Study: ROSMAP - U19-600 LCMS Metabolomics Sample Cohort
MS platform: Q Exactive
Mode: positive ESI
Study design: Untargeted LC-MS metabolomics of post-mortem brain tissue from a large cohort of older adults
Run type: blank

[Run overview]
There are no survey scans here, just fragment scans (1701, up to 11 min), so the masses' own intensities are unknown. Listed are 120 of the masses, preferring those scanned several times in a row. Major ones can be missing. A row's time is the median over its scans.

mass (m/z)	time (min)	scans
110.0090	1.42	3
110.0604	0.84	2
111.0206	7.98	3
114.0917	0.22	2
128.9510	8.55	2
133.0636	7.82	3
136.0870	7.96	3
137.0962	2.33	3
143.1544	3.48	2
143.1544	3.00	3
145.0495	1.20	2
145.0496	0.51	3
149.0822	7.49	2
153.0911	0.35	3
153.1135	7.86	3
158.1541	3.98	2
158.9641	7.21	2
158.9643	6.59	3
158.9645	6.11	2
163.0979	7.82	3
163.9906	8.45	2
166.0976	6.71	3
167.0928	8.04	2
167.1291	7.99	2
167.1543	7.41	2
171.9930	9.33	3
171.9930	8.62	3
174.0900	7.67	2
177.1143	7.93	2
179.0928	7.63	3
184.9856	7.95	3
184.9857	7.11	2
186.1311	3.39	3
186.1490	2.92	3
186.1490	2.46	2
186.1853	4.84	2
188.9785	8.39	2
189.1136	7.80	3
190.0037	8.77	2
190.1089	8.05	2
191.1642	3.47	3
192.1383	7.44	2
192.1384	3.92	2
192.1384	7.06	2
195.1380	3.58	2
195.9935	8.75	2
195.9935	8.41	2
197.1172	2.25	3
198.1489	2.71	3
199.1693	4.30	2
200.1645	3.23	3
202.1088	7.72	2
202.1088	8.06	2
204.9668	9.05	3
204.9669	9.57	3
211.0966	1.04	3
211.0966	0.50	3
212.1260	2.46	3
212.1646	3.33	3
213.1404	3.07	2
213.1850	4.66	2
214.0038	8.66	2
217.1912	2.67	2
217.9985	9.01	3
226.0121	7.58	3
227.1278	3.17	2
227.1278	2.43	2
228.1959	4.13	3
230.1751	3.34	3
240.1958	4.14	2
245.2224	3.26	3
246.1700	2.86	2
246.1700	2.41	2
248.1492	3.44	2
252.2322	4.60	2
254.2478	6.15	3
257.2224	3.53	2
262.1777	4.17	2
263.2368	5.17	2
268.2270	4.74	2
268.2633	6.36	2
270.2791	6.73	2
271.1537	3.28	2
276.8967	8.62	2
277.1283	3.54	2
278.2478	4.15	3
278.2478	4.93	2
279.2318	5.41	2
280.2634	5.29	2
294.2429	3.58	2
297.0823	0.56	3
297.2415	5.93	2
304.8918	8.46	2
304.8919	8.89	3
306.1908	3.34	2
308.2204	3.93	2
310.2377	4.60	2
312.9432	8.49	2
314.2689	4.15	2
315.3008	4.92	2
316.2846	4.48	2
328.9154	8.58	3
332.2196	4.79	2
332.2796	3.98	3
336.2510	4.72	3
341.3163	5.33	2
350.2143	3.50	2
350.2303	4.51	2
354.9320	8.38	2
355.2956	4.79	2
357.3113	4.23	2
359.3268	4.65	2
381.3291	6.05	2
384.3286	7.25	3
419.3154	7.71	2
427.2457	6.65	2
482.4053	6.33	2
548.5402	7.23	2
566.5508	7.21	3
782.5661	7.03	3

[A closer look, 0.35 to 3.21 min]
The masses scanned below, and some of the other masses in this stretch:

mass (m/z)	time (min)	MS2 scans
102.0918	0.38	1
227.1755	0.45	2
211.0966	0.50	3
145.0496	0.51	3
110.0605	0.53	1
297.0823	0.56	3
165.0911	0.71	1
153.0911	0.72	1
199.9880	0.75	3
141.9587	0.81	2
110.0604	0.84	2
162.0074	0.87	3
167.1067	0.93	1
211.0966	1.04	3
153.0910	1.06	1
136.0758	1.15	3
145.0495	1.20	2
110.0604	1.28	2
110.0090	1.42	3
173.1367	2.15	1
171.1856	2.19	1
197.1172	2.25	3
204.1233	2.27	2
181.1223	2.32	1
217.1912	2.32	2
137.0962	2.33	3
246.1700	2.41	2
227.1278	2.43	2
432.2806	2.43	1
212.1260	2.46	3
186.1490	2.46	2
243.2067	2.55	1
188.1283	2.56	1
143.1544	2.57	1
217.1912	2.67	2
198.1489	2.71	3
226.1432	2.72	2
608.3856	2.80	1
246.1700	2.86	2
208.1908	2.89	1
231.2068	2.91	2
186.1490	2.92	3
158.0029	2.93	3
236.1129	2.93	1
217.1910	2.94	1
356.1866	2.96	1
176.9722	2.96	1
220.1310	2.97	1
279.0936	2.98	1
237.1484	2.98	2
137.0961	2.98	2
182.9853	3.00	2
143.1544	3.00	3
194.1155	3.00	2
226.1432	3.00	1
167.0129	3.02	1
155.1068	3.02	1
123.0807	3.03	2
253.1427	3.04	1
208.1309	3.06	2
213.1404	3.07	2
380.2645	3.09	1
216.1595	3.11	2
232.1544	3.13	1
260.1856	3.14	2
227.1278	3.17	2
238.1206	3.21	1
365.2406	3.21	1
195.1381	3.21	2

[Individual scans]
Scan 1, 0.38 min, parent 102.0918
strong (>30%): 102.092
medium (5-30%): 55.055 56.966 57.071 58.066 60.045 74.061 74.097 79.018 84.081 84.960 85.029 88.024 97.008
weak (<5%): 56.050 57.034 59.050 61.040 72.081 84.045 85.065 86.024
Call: Composition C5H12NO+; not identified further.
Annotated peaks:
  m/z 55.055 C4H7+ (CH5NO lost)
  m/z 56.050 C3H6N+ (C2H6O lost)
  m/z 57.034 C3H5O+ (C2H7N lost)
  m/z 57.071 C4H9+ (CH3NO lost)
  m/z 58.066 C3H8N+ (C2H4O lost)
  m/z 59.050 C3H7O+ (C2H5N lost)
  m/z 60.045 C2H6NO+ (C3H6 lost)
  m/z 72.081 C4H10N+ (CH2O lost)
  m/z 74.061 C3H8NO+ (C2H4 lost)
  m/z 74.097 C4H12N+ (CO lost)
  m/z 84.081 C5H10N+ (H2O lost)
  m/z 85.065 C5H9O+ (NH3 lost)
  m/z 102.092 C5H12NO+ (precursor)

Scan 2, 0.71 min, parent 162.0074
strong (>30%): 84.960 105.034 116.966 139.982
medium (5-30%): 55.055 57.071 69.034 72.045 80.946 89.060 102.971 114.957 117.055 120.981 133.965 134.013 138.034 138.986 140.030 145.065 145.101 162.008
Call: Reads as inorganic or metal-containing ion. A better scan would help confirm this.

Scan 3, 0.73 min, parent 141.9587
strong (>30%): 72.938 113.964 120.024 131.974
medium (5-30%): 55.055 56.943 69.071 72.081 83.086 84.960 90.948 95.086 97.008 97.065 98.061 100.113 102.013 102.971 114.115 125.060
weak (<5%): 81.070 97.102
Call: Reads as inorganic or metal-containing ion.

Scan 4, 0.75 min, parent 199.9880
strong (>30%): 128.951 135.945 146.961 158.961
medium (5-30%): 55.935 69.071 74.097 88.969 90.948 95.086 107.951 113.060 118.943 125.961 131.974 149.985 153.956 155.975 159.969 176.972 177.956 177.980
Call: Reads as inorganic or metal-containing ion.

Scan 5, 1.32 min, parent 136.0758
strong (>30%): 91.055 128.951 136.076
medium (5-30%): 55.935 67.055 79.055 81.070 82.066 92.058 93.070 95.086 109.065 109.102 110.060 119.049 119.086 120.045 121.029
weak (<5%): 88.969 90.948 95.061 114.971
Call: Composition C8H10NO+; not identified further.
Annotated peaks:
  m/z 67.055 C5H7+ (C3H3NO lost)
  m/z 79.055 C6H7+ (C2H3NO lost)
  m/z 81.070 C6H9+ (C2HNO lost)
  m/z 82.066 C5H8N+ (C3H2O lost)
  m/z 91.055 C7H7+ (CH3NO lost)
  m/z 93.070 C7H9+ (HNCO lost)
  m/z 109.065 C7H9O+ (HCN lost)
  m/z 110.060 C6H8NO+ (C2H2 lost)
  m/z 119.049 C8H7O+ (NH3 lost)
  m/z 120.045 C7H6NO+ (CH4 lost)
  m/z 136.076 C8H10NO+ (precursor)

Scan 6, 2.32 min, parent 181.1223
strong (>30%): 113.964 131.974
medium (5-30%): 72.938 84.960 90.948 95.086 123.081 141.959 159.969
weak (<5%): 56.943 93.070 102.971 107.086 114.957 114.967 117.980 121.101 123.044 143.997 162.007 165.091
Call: Best ion formula, uncertain: C11H17O2+. This ion alone may not settle the call. Some main peaks are unassigned, so the spectrum may be mixed.

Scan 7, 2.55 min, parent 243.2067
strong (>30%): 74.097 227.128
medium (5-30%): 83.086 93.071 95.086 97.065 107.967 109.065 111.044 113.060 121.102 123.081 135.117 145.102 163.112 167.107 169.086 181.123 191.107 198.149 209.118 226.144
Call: Best ion formula, uncertain: C13H27N2O2+. This ion alone may not settle the call.
Annotated peaks:
  m/z 74.097 C4H12N+
  m/z 83.086 C6H11+
  m/z 93.071 C7H9+
  m/z 95.086 C7H11+
  m/z 97.065 C6H9O+
  m/z 109.065 C7H9O+
  m/z 111.044 C6H7O2+
  m/z 113.060 C6H9O2+
  m/z 121.102 C9H13+
  m/z 123.081 C8H11O+
  m/z 135.117 C10H15+
  m/z 198.149 C11H20NO2+ (C2H7N lost)

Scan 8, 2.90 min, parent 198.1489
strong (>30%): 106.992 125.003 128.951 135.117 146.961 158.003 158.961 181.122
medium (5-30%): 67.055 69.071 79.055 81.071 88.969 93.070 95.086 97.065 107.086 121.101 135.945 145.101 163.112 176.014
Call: Best ion formula, uncertain: C11H20NO2+. Some main peaks are unassigned, so the spectrum may be mixed.

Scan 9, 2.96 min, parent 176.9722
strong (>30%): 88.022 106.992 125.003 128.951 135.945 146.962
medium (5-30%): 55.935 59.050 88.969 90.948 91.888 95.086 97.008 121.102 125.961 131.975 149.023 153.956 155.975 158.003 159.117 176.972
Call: Reads as inorganic or metal-containing ion.

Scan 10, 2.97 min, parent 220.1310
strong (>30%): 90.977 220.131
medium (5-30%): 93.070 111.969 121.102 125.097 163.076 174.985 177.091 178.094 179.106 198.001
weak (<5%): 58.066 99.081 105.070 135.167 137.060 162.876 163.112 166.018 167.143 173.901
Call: Best ion formula, uncertain: C11H19NNaO2+. This ion alone may not settle the call.

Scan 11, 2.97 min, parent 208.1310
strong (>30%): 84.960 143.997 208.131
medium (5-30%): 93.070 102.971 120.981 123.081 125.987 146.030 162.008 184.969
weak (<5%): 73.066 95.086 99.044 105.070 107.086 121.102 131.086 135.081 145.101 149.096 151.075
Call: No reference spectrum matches. No formula scored well.

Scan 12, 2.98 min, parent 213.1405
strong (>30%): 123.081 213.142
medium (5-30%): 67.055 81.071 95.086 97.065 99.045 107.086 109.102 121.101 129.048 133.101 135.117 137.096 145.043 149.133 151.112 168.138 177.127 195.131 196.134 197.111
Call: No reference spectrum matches. No formula scored well. Neutral losses: H2O to 195.131. Fragments with one fitting formula: 149.133 C11H17+, 135.117 C10H15+, 133.101 C10H13+, 121.101 C9H13+, 109.102 C8H13+, 107.086 C8H11+, 95.086 C7H11+, 81.071 C6H9+.

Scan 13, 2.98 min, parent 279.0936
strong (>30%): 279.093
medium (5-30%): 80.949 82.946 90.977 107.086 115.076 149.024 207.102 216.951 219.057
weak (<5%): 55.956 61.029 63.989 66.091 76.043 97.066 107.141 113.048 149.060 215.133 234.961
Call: Composition C18H16OP+; not identified further. A better scan would help confirm this.

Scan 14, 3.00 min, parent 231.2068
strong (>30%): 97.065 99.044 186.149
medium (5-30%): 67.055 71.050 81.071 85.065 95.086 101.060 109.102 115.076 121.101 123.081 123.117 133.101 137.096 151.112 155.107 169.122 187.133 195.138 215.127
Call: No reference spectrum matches. No formula scored well. Neutral losses: C2H7N to 186.149. Fragments with one fitting formula: 123.117 C9H15+, 115.076 C6H11O2+, 109.102 C8H13+, 101.060 C5H9O2+, 95.086 C7H11+, 85.065 C5H9O+.

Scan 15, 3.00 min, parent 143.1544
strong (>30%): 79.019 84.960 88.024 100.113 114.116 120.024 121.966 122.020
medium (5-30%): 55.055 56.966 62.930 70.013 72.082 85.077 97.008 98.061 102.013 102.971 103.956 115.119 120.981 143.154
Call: Likely formula C8H18N2 ([M+H]+, ion C8H19N2+). Some main peaks are unassigned, so the spectrum may be mixed.

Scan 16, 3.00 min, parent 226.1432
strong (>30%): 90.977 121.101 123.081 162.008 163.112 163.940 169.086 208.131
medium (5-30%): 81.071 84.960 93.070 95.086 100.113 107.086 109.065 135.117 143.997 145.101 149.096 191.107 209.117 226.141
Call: Best ion formula, uncertain: C12H20NO3+. This spectrum alone may not be enough to confirm it.
Annotated peaks:
  m/z 81.071 C6H9+
  m/z 93.070 C7H9+
  m/z 95.086 C7H11+
  m/z 107.086 C8H11+
  m/z 109.065 C7H9O+
  m/z 121.101 C9H13+
  m/z 123.081 C8H11O+
  m/z 135.117 C10H15+ (C2H5NO3 lost)
  m/z 145.101 C11H13+
  m/z 149.096 C10H13O+ (C2H7NO2 lost)
  m/z 163.112 C11H15O+ (CH5NO2 lost)
  m/z 169.086 C9H13O3+ (C3H7N lost)
  m/z 191.107 C12H15O2+ (H2O + NH3 lost)
  m/z 209.117 C12H17O3+ (NH3 lost)

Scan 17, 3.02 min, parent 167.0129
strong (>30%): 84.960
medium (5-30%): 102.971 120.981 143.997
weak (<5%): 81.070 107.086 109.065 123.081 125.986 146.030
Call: Reads as inorganic or metal-containing ion.

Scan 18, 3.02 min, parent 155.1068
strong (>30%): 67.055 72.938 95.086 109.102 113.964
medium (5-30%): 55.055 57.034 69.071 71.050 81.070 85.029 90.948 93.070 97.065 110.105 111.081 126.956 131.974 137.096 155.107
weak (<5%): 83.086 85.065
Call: Composition C9H15O2+; not identified further.

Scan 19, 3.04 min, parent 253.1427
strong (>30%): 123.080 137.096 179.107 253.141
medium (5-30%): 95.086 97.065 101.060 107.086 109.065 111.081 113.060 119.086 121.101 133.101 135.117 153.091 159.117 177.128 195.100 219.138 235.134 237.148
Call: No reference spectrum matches. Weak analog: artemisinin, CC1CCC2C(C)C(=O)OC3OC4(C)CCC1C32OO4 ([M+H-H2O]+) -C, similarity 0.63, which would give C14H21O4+. Tentative formulas, best first: C14H21O4+, score 0.79. The first would be C14H20O4 as [M+H]+. If C14H21O4+: fragment formulas: 235.134 C14H19O3+, 179.107 C11H15O2+, 177.128 C12H17O+, 159.117 C12H15+, 153.091 C9H13O2+, 137.096 C9H13O+, 135.117 C10H15+, 133.101 C10H13+, 123.080 C8H11O+, 121.101 C9H13+, 119.086 C9H11+, 113.060 C6H9O2+, 111.081 C7H11O+, 109.065 C7H9O+, 107.086 C8H11+, 101.060 C5H9O2+, 97.065 C6H9O+, 95.086 C7H11+. Neutral losses: H2O to 235.134, C5H8O4 to 121.101, C6H10O4 to 107.086.

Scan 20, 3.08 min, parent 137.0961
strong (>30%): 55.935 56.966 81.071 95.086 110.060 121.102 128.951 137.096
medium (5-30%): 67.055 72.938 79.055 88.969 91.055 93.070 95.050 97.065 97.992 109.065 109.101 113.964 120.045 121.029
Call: Likely formula C9H12O ([M+H]+, ion C9H13O+).

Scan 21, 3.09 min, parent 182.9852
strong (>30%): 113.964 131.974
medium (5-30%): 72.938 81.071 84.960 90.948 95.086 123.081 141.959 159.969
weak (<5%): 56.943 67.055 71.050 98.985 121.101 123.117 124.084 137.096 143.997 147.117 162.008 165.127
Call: Reads as inorganic or metal-containing ion.

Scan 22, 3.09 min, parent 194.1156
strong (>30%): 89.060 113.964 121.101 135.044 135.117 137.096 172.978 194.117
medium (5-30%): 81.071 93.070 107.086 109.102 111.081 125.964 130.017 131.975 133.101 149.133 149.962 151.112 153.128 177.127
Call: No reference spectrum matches. No formula scored well. Fragments with one fitting formula: 133.101 C10H13+, 111.081 C7H11O+, 109.102 C8H13+, 89.060 C4H9O2+. Often a marker: 89.060 (polyethylene glycol unit); isomers are possible.

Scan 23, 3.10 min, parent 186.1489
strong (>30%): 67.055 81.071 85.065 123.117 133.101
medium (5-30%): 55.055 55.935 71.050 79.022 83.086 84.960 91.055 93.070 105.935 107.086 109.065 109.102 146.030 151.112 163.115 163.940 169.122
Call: Likely formula C10H16O2 ([M+NH4]+, ion C10H20NO2+).
Annotated peaks:
  m/z 55.055 C4H7+
  m/z 67.055 C5H7+
  m/z 71.050 C4H7O+
  m/z 81.071 C6H9+
  m/z 83.086 C6H11+
  m/z 85.065 C5H9O+
  m/z 91.055 C7H7+
  m/z 93.070 C7H9+
  m/z 107.086 C8H11+
  m/z 109.065 C7H9O+
  m/z 109.102 C8H13+ (C2H7NO2 lost)
  m/z 123.117 C9H15+ (CH5NO2 lost)
  m/z 133.101 C10H13+ (2 H2O + NH3 lost)
  m/z 151.112 C10H15O+ (H2O + NH3 lost)
  m/z 169.122 C10H17O2+ (NH3 lost)

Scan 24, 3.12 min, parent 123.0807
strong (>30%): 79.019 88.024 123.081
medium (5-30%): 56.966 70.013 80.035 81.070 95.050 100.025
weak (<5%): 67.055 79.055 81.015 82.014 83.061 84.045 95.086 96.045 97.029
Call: Likely formula C8H10O ([M+H]+, ion C8H11O+).

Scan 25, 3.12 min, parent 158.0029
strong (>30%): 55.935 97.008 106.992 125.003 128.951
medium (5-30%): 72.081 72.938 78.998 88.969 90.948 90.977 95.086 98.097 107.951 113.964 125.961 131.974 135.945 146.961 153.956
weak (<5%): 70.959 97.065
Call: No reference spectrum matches. No formula scored well.

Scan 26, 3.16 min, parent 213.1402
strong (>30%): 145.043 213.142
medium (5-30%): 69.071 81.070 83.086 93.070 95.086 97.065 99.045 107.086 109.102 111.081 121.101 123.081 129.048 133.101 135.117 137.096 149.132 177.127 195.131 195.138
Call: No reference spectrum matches. No formula scored well. Neutral losses: H2O to 195.131. Fragments with one fitting formula: 149.132 C11H17+, 135.117 C10H15+, 133.101 C10H13+, 121.101 C9H13+, 109.102 C8H13+, 107.086 C8H11+, 95.086 C7H11+, 93.070 C7H9+, 83.086 C6H11+, 81.070 C6H9+.

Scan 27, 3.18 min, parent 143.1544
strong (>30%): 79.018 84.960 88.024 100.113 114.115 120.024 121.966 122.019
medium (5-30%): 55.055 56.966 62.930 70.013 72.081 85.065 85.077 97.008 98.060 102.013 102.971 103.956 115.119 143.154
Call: Likely formula C8H18N2 ([M+H]+, ion C8H19N2+). Some main peaks are unassigned, so the spectrum may be mixed.

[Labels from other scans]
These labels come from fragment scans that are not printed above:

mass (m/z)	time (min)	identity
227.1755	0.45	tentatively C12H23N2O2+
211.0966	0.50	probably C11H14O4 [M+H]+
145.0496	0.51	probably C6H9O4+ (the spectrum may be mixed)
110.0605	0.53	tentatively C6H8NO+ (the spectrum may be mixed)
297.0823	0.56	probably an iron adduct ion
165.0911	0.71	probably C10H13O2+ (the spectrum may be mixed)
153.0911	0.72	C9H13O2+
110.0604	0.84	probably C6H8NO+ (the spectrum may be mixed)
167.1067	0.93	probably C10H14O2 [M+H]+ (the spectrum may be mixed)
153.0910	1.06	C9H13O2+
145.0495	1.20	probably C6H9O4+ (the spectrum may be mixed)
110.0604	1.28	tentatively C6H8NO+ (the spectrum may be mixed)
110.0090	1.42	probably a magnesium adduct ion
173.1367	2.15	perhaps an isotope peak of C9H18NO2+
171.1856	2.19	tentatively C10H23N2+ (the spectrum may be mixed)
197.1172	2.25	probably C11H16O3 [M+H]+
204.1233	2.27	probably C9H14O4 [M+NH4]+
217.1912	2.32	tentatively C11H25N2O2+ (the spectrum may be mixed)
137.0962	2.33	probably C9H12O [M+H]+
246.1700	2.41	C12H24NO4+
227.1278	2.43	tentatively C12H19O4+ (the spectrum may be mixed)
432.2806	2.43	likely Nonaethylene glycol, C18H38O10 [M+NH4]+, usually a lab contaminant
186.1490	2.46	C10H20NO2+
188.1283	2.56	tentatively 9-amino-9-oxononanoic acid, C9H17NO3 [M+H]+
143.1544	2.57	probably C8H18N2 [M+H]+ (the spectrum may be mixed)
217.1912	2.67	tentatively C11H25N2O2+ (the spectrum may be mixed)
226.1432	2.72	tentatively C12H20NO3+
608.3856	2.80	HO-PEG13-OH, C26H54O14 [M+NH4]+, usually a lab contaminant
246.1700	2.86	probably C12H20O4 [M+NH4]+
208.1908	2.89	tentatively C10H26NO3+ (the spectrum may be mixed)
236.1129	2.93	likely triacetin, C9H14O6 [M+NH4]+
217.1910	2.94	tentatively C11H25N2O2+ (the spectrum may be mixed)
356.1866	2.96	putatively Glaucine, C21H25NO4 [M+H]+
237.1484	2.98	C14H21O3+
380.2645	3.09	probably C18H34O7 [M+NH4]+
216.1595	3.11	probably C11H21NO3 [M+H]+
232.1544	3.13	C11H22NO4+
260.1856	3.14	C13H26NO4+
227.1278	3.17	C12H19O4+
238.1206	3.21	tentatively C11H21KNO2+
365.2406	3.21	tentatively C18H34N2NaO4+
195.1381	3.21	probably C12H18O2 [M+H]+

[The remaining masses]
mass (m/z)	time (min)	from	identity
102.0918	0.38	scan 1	C5H12NO+
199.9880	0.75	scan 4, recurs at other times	probably an inorganic or metal-containing ion (perhaps background, or a peak's tail)
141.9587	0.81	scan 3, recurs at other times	probably an inorganic or metal-containing ion (perhaps background, or a peak's tail)
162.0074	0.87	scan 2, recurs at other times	probably an inorganic or metal-containing ion (perhaps background, or a peak's tail)
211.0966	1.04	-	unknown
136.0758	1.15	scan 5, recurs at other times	C8H10NO+ (perhaps background, or a peak's tail)
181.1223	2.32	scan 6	tentatively C11H17O2+ (the spectrum may be mixed)
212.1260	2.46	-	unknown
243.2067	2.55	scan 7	tentatively C13H27N2O2+
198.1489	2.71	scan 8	tentatively C11H20NO2+ (the spectrum may be mixed)
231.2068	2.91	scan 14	unknown
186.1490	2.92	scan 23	probably C10H16O2 [M+NH4]+
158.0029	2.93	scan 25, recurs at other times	unknown (perhaps background, or a peak's tail)
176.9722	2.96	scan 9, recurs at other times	probably an inorganic or metal-containing ion (perhaps background, or a peak's tail)
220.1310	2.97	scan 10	tentatively C11H19NNaO2+
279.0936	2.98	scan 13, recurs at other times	probably C18H16OP+ (perhaps background, or a peak's tail)
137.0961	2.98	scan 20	probably C9H12O [M+H]+
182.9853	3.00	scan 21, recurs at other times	probably an inorganic or metal-containing ion (perhaps background, or a peak's tail)
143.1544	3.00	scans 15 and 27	probably C8H18N2 [M+H]+ (the spectrum may be mixed)
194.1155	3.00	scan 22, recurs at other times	unknown (perhaps background, or a peak's tail)
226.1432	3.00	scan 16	tentatively C12H20NO3+
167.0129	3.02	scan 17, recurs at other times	probably an inorganic or metal-containing ion (perhaps background, or a peak's tail)
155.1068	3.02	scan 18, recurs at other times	probably C9H15O2+ (perhaps background, or a peak's tail)
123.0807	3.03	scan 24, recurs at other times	probably C8H10O [M+H]+ (perhaps background, or a peak's tail)
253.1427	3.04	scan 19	unknown
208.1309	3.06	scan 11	unknown
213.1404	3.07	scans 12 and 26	unknown